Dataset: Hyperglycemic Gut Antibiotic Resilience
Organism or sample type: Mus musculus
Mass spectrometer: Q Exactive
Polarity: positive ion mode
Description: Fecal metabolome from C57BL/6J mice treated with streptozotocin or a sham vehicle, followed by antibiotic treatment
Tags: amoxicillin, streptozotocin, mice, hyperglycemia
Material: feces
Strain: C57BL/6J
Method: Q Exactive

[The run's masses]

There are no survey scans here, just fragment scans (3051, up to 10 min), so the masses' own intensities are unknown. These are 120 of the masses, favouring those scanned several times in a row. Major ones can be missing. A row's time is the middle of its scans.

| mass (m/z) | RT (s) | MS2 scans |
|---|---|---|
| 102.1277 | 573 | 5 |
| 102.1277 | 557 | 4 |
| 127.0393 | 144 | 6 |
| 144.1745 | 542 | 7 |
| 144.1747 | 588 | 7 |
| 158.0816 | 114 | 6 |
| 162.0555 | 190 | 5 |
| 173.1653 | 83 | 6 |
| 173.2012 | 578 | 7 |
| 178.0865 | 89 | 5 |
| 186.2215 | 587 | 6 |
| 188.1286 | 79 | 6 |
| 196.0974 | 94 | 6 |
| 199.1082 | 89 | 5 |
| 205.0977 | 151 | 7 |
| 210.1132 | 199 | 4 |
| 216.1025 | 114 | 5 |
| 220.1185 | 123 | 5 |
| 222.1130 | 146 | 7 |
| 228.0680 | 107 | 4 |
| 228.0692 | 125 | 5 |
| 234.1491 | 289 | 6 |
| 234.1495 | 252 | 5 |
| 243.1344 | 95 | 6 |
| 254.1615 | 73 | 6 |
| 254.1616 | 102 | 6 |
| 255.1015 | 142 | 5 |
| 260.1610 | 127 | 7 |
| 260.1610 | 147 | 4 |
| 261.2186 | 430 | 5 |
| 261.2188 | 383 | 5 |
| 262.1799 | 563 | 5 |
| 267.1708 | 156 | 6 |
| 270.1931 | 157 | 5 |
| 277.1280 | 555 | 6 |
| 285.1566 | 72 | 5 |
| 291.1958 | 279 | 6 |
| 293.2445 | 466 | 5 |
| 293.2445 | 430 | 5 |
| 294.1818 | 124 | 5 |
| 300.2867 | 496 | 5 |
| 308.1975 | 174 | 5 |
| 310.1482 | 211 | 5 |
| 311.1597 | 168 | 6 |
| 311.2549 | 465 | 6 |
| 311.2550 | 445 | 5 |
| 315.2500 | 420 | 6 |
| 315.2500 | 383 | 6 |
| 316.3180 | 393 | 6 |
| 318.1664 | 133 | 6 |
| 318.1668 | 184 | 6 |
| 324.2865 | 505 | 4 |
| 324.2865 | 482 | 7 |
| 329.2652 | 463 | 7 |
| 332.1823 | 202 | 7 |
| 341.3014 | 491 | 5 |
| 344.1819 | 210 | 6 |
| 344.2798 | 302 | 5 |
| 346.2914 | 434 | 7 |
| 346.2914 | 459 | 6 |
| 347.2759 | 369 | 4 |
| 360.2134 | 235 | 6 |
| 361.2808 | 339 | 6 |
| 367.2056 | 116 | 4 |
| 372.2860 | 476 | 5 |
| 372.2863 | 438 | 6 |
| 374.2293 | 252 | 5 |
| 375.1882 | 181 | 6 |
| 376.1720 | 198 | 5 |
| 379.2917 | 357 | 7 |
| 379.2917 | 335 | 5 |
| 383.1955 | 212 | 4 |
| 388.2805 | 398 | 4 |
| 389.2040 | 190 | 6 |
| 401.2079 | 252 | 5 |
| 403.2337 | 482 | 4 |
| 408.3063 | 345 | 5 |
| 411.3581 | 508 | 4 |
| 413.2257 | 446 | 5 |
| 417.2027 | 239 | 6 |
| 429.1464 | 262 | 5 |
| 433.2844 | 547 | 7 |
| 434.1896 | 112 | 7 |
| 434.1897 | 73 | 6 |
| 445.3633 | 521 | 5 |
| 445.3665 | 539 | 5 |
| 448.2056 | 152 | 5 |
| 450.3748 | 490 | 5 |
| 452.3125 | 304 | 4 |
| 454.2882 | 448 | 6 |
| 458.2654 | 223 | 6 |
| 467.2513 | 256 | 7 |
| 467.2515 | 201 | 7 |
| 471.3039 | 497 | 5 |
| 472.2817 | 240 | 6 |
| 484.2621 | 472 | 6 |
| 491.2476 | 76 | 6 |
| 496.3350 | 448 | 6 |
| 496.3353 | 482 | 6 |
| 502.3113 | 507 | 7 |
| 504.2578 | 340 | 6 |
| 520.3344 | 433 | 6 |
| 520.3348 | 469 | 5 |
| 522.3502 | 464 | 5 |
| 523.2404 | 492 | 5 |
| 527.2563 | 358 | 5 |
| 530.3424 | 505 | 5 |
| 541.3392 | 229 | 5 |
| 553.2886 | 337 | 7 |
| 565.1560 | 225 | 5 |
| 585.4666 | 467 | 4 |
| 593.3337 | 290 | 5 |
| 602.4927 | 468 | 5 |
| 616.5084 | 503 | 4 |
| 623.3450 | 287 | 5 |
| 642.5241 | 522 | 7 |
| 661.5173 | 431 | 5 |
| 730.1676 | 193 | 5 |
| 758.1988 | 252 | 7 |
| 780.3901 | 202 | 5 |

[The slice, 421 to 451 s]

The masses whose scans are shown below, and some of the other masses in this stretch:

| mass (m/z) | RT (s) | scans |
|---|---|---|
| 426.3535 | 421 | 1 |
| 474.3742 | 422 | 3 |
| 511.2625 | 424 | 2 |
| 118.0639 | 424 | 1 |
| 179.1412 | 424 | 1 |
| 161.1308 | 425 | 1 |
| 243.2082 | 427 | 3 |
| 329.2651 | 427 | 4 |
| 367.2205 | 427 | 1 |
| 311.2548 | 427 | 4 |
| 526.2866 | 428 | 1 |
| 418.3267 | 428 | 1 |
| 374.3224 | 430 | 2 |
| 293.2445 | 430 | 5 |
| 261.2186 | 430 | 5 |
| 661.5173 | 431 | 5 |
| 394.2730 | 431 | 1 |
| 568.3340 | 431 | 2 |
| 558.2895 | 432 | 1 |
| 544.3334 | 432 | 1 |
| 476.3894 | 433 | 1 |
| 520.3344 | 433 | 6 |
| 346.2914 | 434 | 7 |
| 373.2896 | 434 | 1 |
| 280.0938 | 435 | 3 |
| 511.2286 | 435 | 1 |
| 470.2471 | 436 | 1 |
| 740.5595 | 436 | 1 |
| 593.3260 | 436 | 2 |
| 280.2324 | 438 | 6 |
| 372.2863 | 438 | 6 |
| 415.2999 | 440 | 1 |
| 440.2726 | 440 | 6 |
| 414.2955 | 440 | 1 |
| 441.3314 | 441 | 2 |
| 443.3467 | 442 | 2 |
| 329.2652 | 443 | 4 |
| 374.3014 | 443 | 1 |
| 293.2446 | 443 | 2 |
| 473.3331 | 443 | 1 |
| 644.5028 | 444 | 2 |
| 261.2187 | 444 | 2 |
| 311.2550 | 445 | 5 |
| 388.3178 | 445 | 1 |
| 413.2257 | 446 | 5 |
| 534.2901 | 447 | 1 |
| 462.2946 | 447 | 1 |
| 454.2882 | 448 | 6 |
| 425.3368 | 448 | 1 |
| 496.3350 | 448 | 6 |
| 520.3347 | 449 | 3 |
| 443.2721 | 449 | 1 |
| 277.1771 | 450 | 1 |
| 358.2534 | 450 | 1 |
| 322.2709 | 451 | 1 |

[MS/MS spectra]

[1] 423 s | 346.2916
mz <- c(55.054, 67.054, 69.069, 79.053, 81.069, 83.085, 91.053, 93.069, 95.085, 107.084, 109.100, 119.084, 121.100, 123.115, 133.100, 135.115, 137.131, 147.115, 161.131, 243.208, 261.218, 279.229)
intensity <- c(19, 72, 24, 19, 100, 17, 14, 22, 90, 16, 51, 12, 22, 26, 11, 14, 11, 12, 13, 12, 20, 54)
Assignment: Fragment formulas: 279.229 C18H31O2+, 123.115 C9H15+, 109.100 C8H13+, 95.085 C7H11+, 81.069 C6H9+, 67.054 C5H7+. C19H40NO4+; most likely C19H36O4 as [M+NH4]+. No structure assigned. Estimated probability 0.94.

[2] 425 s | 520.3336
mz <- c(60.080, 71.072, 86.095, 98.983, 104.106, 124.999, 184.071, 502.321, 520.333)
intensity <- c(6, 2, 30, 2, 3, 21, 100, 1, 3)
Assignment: Assigned ions: 184.071 C5H15NO4P+, 86.095 C5H12N+. C26H51NO7P+; most likely C26H51NO7P as [M]+. No structure assigned. Estimated probability 0.83. Likely class: Glycerophospholipids.

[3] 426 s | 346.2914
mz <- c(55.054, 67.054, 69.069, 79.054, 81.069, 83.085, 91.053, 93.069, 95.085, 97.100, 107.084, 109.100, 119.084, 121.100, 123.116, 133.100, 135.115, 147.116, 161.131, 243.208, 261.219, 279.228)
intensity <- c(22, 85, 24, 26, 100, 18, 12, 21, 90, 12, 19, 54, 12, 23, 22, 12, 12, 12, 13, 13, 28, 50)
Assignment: Assigned ions: 95.085 C7H11+, 81.069 C6H9+, 67.054 C5H7+. C19H40NO4+; most likely C19H36O4 as [M+NH4]+. No structure assigned. Estimated probability 0.94.

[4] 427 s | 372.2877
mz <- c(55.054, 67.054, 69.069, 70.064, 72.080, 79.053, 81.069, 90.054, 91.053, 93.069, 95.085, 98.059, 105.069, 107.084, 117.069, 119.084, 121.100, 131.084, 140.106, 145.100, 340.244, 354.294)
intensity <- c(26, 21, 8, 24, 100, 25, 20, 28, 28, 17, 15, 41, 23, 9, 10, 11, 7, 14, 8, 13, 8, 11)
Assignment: Best ion formula, uncertain: C24H38NO2+. This scan alone may not settle the call. Estimated probability 0.85.

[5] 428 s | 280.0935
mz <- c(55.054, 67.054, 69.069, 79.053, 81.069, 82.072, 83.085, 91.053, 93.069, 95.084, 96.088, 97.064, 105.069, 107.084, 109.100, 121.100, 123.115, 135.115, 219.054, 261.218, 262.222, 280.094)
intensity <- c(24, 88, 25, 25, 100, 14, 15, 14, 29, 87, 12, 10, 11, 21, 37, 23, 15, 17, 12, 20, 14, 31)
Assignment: Tentative formulas, best first: C12H14N3O5+, score 0.53. The first would be C12H13N3O5 as [M+H]+. If C12H14N3O5+: peaks explained: 95.084 C7H11+, 93.069 C7H9+, 81.069 C6H9+, 79.053 C6H7+, 69.069 C5H9+, 67.054 C5H7+.

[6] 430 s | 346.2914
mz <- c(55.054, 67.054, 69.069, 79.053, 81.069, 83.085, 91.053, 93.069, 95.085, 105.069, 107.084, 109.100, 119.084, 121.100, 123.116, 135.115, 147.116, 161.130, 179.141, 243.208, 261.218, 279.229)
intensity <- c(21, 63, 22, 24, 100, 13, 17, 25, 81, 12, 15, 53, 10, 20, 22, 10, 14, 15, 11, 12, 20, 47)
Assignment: Fragment formulas: 279.229 C18H31O2+, 109.100 C8H13+, 95.085 C7H11+, 93.069 C7H9+, 81.069 C6H9+, 67.054 C5H7+. C19H40NO4+; most likely C19H36O4 as [M+NH4]+. No structure assigned. Estimated probability 0.94.

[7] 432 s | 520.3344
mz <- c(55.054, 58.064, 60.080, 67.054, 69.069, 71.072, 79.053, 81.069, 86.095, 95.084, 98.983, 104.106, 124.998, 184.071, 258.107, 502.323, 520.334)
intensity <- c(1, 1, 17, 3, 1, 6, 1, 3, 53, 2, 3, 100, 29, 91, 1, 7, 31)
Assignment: C26H51NO7P+; most likely C26H51NO7P as [M]+. No structure assigned. Estimated probability 0.76. Likely class: Glycerophospholipids. This scan alone may not settle the call.

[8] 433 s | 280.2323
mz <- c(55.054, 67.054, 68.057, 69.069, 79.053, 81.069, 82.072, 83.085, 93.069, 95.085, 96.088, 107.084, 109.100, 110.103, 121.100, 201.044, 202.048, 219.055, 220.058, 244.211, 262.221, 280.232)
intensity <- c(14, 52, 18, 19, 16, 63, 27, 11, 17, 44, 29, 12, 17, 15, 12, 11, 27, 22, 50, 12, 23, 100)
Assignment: Mass differences fit H2O to 262.221, 2 H2O to 244.211. The ion is C18H31O2+. Estimated probability 0.91. Likely class: Fatty Acyls. The selected precursor is its M+1 isotope peak.

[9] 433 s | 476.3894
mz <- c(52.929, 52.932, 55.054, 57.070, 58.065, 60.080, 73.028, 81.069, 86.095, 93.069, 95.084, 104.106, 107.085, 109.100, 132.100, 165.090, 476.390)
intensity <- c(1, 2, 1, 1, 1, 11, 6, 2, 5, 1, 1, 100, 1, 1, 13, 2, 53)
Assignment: By mass alone: 104.106 C5H14NO+, 73.028 C3H5O2+, 60.080 C3H10N+. Tentative formulas, best first: C26H54NO6+, score 0.27.

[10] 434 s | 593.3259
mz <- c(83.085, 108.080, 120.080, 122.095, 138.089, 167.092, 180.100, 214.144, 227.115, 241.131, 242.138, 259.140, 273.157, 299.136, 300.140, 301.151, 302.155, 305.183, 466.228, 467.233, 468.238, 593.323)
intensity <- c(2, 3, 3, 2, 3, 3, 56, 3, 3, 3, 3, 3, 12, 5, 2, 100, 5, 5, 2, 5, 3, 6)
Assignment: C33H45N4O6+; most likely C33H44N4O6 as [M+H]+. No structure assigned. This scan alone may not settle the call. Estimated probability 0.75.
Chance of each structure for C33H44N4O6 [M+H]+:
- Urobilinogen, CCC1=C(C)C(Cc2[nH]c(Cc3[nH]c(CC4NC(=O)C(C)=C4CC)c(C)c3CCC(=O)O)c(CCC(=O)O)c2C)NC1=O (0.26)
- something else (0.74)

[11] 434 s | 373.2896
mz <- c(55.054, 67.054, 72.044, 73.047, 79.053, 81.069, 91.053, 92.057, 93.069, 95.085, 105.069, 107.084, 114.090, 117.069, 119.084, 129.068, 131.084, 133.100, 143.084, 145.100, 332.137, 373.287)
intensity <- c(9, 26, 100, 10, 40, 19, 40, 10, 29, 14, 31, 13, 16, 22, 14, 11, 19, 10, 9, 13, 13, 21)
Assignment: By mass alone: 72.044 C3H6NO+, 55.054 C4H7+.

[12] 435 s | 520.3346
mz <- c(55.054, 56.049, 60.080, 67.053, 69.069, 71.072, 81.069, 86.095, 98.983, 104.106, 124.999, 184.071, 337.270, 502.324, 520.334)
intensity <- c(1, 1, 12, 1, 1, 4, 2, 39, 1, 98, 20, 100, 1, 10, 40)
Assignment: Assigned ions: 184.071 C5H15NO4P+, 104.106 C5H14NO+. Lipid LPC 18:2 (C26H50NO7P, [M+H]+), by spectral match. Compound class: lysophosphatidylcholine.

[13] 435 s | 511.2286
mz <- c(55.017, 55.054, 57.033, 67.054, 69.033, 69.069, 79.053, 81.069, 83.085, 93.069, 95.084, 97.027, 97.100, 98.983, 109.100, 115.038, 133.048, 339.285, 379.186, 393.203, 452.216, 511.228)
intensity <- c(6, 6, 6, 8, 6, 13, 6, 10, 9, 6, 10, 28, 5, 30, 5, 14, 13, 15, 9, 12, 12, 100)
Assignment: Mass differences fit C5H8O4 to 379.186. By mass alone: 83.085 C6H11+, 69.069 C5H9+, 57.033 C3H5O+, 55.054 C4H7+, 55.017 C3H3O+.

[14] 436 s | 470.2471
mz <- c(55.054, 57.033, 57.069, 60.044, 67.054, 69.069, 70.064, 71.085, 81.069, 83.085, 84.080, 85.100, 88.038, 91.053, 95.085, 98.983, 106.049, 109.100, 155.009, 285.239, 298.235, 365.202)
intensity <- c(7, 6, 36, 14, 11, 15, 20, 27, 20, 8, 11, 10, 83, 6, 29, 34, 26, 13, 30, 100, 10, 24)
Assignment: Likely the lipid LPS 14:0 (C20H40NO9P, [M+H]+). This scan alone may not settle the call. Estimated probability 0.73.

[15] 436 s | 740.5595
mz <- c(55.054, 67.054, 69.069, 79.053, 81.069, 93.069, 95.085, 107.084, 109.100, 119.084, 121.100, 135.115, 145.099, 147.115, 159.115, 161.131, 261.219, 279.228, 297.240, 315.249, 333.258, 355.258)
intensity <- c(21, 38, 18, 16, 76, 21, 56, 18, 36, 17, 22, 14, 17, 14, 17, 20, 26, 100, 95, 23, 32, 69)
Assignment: By mass alone: 69.069 C5H9+, 55.054 C4H7+.

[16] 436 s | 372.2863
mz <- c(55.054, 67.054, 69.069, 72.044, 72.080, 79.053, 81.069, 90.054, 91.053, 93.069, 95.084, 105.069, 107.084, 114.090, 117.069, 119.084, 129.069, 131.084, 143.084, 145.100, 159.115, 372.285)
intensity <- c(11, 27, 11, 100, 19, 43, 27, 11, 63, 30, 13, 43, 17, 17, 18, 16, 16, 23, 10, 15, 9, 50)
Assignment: C24H38NO2+; most likely C24H37NO2 as [M+H]+. No structure assigned. This scan alone may not settle the call. Estimated probability 0.72.

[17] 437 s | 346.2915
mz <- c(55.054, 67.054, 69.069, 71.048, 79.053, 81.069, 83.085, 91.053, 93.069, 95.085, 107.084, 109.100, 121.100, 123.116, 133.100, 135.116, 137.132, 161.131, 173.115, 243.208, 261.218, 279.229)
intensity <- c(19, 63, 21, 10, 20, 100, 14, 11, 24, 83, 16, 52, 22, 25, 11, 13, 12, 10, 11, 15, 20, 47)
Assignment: Fragment formulas: 95.085 C7H11+, 81.069 C6H9+. C19H40NO4+; most likely C19H36O4 as [M+NH4]+. No structure assigned. Estimated probability 0.94.

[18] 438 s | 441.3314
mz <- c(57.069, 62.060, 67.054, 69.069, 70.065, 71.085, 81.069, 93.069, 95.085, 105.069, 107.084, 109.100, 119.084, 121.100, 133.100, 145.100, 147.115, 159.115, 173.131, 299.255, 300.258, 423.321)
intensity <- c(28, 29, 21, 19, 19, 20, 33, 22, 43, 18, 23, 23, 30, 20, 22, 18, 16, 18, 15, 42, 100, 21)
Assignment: Mass differences fit H2O to 423.321. By mass alone: 71.085 C5H11+, 70.065 C4H8N+, 69.069 C5H9+, 62.060 C2H8NO+, 57.069 C4H9+.

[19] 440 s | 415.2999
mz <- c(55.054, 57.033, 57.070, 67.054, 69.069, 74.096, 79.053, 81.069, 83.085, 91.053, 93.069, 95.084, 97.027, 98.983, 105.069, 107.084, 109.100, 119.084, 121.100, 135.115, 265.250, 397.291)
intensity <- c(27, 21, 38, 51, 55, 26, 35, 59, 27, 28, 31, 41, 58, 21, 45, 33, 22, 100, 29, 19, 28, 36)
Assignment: Mass differences fit H2O to 397.291. By mass alone: 83.085 C6H11+, 74.096 C4H12N+, 69.069 C5H9+, 57.070 C4H9+, 55.054 C4H7+.

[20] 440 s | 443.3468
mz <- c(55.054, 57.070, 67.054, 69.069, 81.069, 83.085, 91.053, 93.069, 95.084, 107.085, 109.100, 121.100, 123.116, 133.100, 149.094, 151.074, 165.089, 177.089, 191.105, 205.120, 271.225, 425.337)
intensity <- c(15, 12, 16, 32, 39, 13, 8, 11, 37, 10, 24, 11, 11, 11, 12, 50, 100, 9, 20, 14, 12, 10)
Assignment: Fragment formulas: 165.089 C10H13O2+, 151.074 C9H11O2+, 81.069 C6H9+. The ion is C29H47O3+. Estimated probability 1.00. Likely class: Prenol lipids.
Chance of each structure:
- 13'-carboxy-alpha-tocopherol, Cc1c(C)c2c(c(C)c1O)CCC(C)(CCCC(C)CCCC(C)CCCC(C)C(=O)O)O2 as [M+H-H2O]+ (0.17)
- CC(C)=CCCC(C)=CCCC(C)=CCCC(C)(O)CCc1c(C)c(O)c(C)c(C)c1O as [M+H]+ (0.06)
- CC(C=O)=CCCC(C)CCCC(C)CCCC1(C)CCc2c(C)c(O)c(C)c(C)c2O1 as [M+H]+ (in silico) (0.04)
- something else (0.73)

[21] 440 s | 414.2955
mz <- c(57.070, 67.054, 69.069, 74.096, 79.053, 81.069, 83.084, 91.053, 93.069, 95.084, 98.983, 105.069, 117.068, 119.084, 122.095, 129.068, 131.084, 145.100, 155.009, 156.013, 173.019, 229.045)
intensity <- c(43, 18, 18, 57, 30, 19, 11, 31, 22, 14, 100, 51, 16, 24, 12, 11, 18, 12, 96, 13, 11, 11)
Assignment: By mass alone: 83.084 C6H11+, 74.096 C4H12N+, 69.069 C5H9+, 57.070 C4H9+. Tentative formulas, best first: C19H45NO6P+, score 0.18.

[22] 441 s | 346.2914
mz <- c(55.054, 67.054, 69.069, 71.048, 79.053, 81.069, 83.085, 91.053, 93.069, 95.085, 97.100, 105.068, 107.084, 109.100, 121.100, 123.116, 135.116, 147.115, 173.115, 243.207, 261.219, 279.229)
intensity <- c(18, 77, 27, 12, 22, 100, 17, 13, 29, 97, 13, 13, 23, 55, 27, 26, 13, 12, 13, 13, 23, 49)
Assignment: Fragments: 95.085 C7H11+, 81.069 C6H9+, 67.054 C5H7+. C19H40NO4+; most likely C19H36O4 as [M+NH4]+. No structure assigned. Estimated probability 0.94.

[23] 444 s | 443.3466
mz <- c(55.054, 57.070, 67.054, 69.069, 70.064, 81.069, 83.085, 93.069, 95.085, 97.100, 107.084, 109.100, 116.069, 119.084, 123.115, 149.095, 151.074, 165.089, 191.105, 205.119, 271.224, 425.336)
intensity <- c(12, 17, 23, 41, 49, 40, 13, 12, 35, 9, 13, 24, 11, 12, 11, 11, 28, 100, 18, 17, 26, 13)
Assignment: Mass differences fit H2O to 425.336. Tentative formulas, best first: C24H47N2O5+, score 0.64. The first would be C24H46N2O5 as [M+H]+. If C24H47N2O5+: fragments: 165.089 C10H13O2+, 70.064 C4H8N+.

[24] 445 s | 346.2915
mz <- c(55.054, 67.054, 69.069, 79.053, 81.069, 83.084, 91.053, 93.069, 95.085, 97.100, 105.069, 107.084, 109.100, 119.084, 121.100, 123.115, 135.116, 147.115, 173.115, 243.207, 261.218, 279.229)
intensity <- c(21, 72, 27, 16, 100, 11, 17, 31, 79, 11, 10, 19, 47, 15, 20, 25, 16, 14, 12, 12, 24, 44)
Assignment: Peaks explained: 95.085 C7H11+, 81.069 C6H9+. C19H40NO4+; most likely C19H36O4 as [M+NH4]+. No structure assigned. Estimated probability 0.94.

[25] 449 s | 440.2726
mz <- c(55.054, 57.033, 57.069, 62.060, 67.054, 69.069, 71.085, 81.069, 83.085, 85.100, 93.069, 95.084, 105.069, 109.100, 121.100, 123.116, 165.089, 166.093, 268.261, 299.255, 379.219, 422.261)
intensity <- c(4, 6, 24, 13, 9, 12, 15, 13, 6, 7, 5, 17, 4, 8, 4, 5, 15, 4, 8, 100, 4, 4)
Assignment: Mass differences fit C2H8NO4P to 299.255. By mass alone: 85.100 C6H13+, 71.085 C5H11+, 69.069 C5H9+, 62.060 C2H8NO+, 57.069 C4H9+. Tentative formulas, best first: C22H38N3O6+, score 0.20.

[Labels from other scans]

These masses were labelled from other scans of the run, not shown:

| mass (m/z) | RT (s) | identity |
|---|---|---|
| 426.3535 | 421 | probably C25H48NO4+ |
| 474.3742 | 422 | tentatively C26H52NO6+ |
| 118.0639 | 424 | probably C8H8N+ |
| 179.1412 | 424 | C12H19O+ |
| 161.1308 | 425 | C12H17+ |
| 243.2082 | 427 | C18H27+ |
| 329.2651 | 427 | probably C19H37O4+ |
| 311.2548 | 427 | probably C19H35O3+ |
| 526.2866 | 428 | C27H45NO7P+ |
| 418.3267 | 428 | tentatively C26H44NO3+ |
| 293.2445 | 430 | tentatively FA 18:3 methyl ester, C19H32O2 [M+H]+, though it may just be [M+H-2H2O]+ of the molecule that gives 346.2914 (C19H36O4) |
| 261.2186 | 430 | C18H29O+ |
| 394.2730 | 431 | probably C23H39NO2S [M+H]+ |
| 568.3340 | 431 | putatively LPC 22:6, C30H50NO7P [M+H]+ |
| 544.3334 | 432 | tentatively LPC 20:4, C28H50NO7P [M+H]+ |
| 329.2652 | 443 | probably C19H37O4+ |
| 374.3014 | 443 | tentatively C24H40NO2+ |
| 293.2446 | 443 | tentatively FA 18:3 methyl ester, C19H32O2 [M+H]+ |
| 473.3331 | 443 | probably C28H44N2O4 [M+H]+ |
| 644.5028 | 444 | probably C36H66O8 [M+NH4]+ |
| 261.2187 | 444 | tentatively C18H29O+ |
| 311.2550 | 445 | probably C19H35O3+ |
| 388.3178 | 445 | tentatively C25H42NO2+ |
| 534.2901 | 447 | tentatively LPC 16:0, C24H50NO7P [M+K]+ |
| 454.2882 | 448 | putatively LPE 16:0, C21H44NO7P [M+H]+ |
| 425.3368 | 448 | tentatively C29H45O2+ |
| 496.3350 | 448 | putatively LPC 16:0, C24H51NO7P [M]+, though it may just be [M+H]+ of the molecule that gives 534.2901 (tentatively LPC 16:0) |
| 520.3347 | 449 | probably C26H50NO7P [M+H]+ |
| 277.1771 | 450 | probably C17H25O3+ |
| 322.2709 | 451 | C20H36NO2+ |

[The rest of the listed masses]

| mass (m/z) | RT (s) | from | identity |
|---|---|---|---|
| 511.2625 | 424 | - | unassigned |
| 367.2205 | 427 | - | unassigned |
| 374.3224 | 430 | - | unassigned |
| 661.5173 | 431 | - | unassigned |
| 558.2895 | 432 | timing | probably [M+K]+ of the molecule that gives 520.3344 (putatively LPC 18:2) |
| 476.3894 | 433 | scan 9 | unassigned |
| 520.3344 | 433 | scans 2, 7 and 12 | putatively LPC 18:2, C26H50NO7P [M+H]+ |
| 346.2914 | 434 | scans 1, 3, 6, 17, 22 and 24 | probably C19H36O4 [M+NH4]+ |
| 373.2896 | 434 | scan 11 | unassigned |
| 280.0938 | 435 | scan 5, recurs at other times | unassigned (perhaps background, or a peak's tail) |
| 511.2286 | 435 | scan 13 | unassigned |
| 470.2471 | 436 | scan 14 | likely LPS 14:0, C20H40NO9P [M+H]+ |
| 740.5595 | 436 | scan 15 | unassigned |
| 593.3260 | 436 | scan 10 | probably C33H44N4O6 [M+H]+ |
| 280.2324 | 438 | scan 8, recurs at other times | perhaps an isotope peak of C18H31O2+ (perhaps background, or a peak's tail) |
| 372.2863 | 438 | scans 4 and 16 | probably C24H37NO2 [M+H]+ |
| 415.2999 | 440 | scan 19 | unassigned |
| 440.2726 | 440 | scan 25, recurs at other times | unassigned (perhaps background, or a peak's tail) |
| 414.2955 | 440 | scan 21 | unassigned |
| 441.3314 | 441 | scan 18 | unassigned |
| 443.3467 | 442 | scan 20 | C29H47O3+ |
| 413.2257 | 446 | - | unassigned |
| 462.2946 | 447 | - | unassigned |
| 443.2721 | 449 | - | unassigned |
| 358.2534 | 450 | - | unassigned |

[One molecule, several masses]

- At 433 s, 2 masses probably come from one molecule, putatively LPC 18:2 (C26H50NO7P): 520.3344 [M+H]+ and 558.2895 [M+K]+.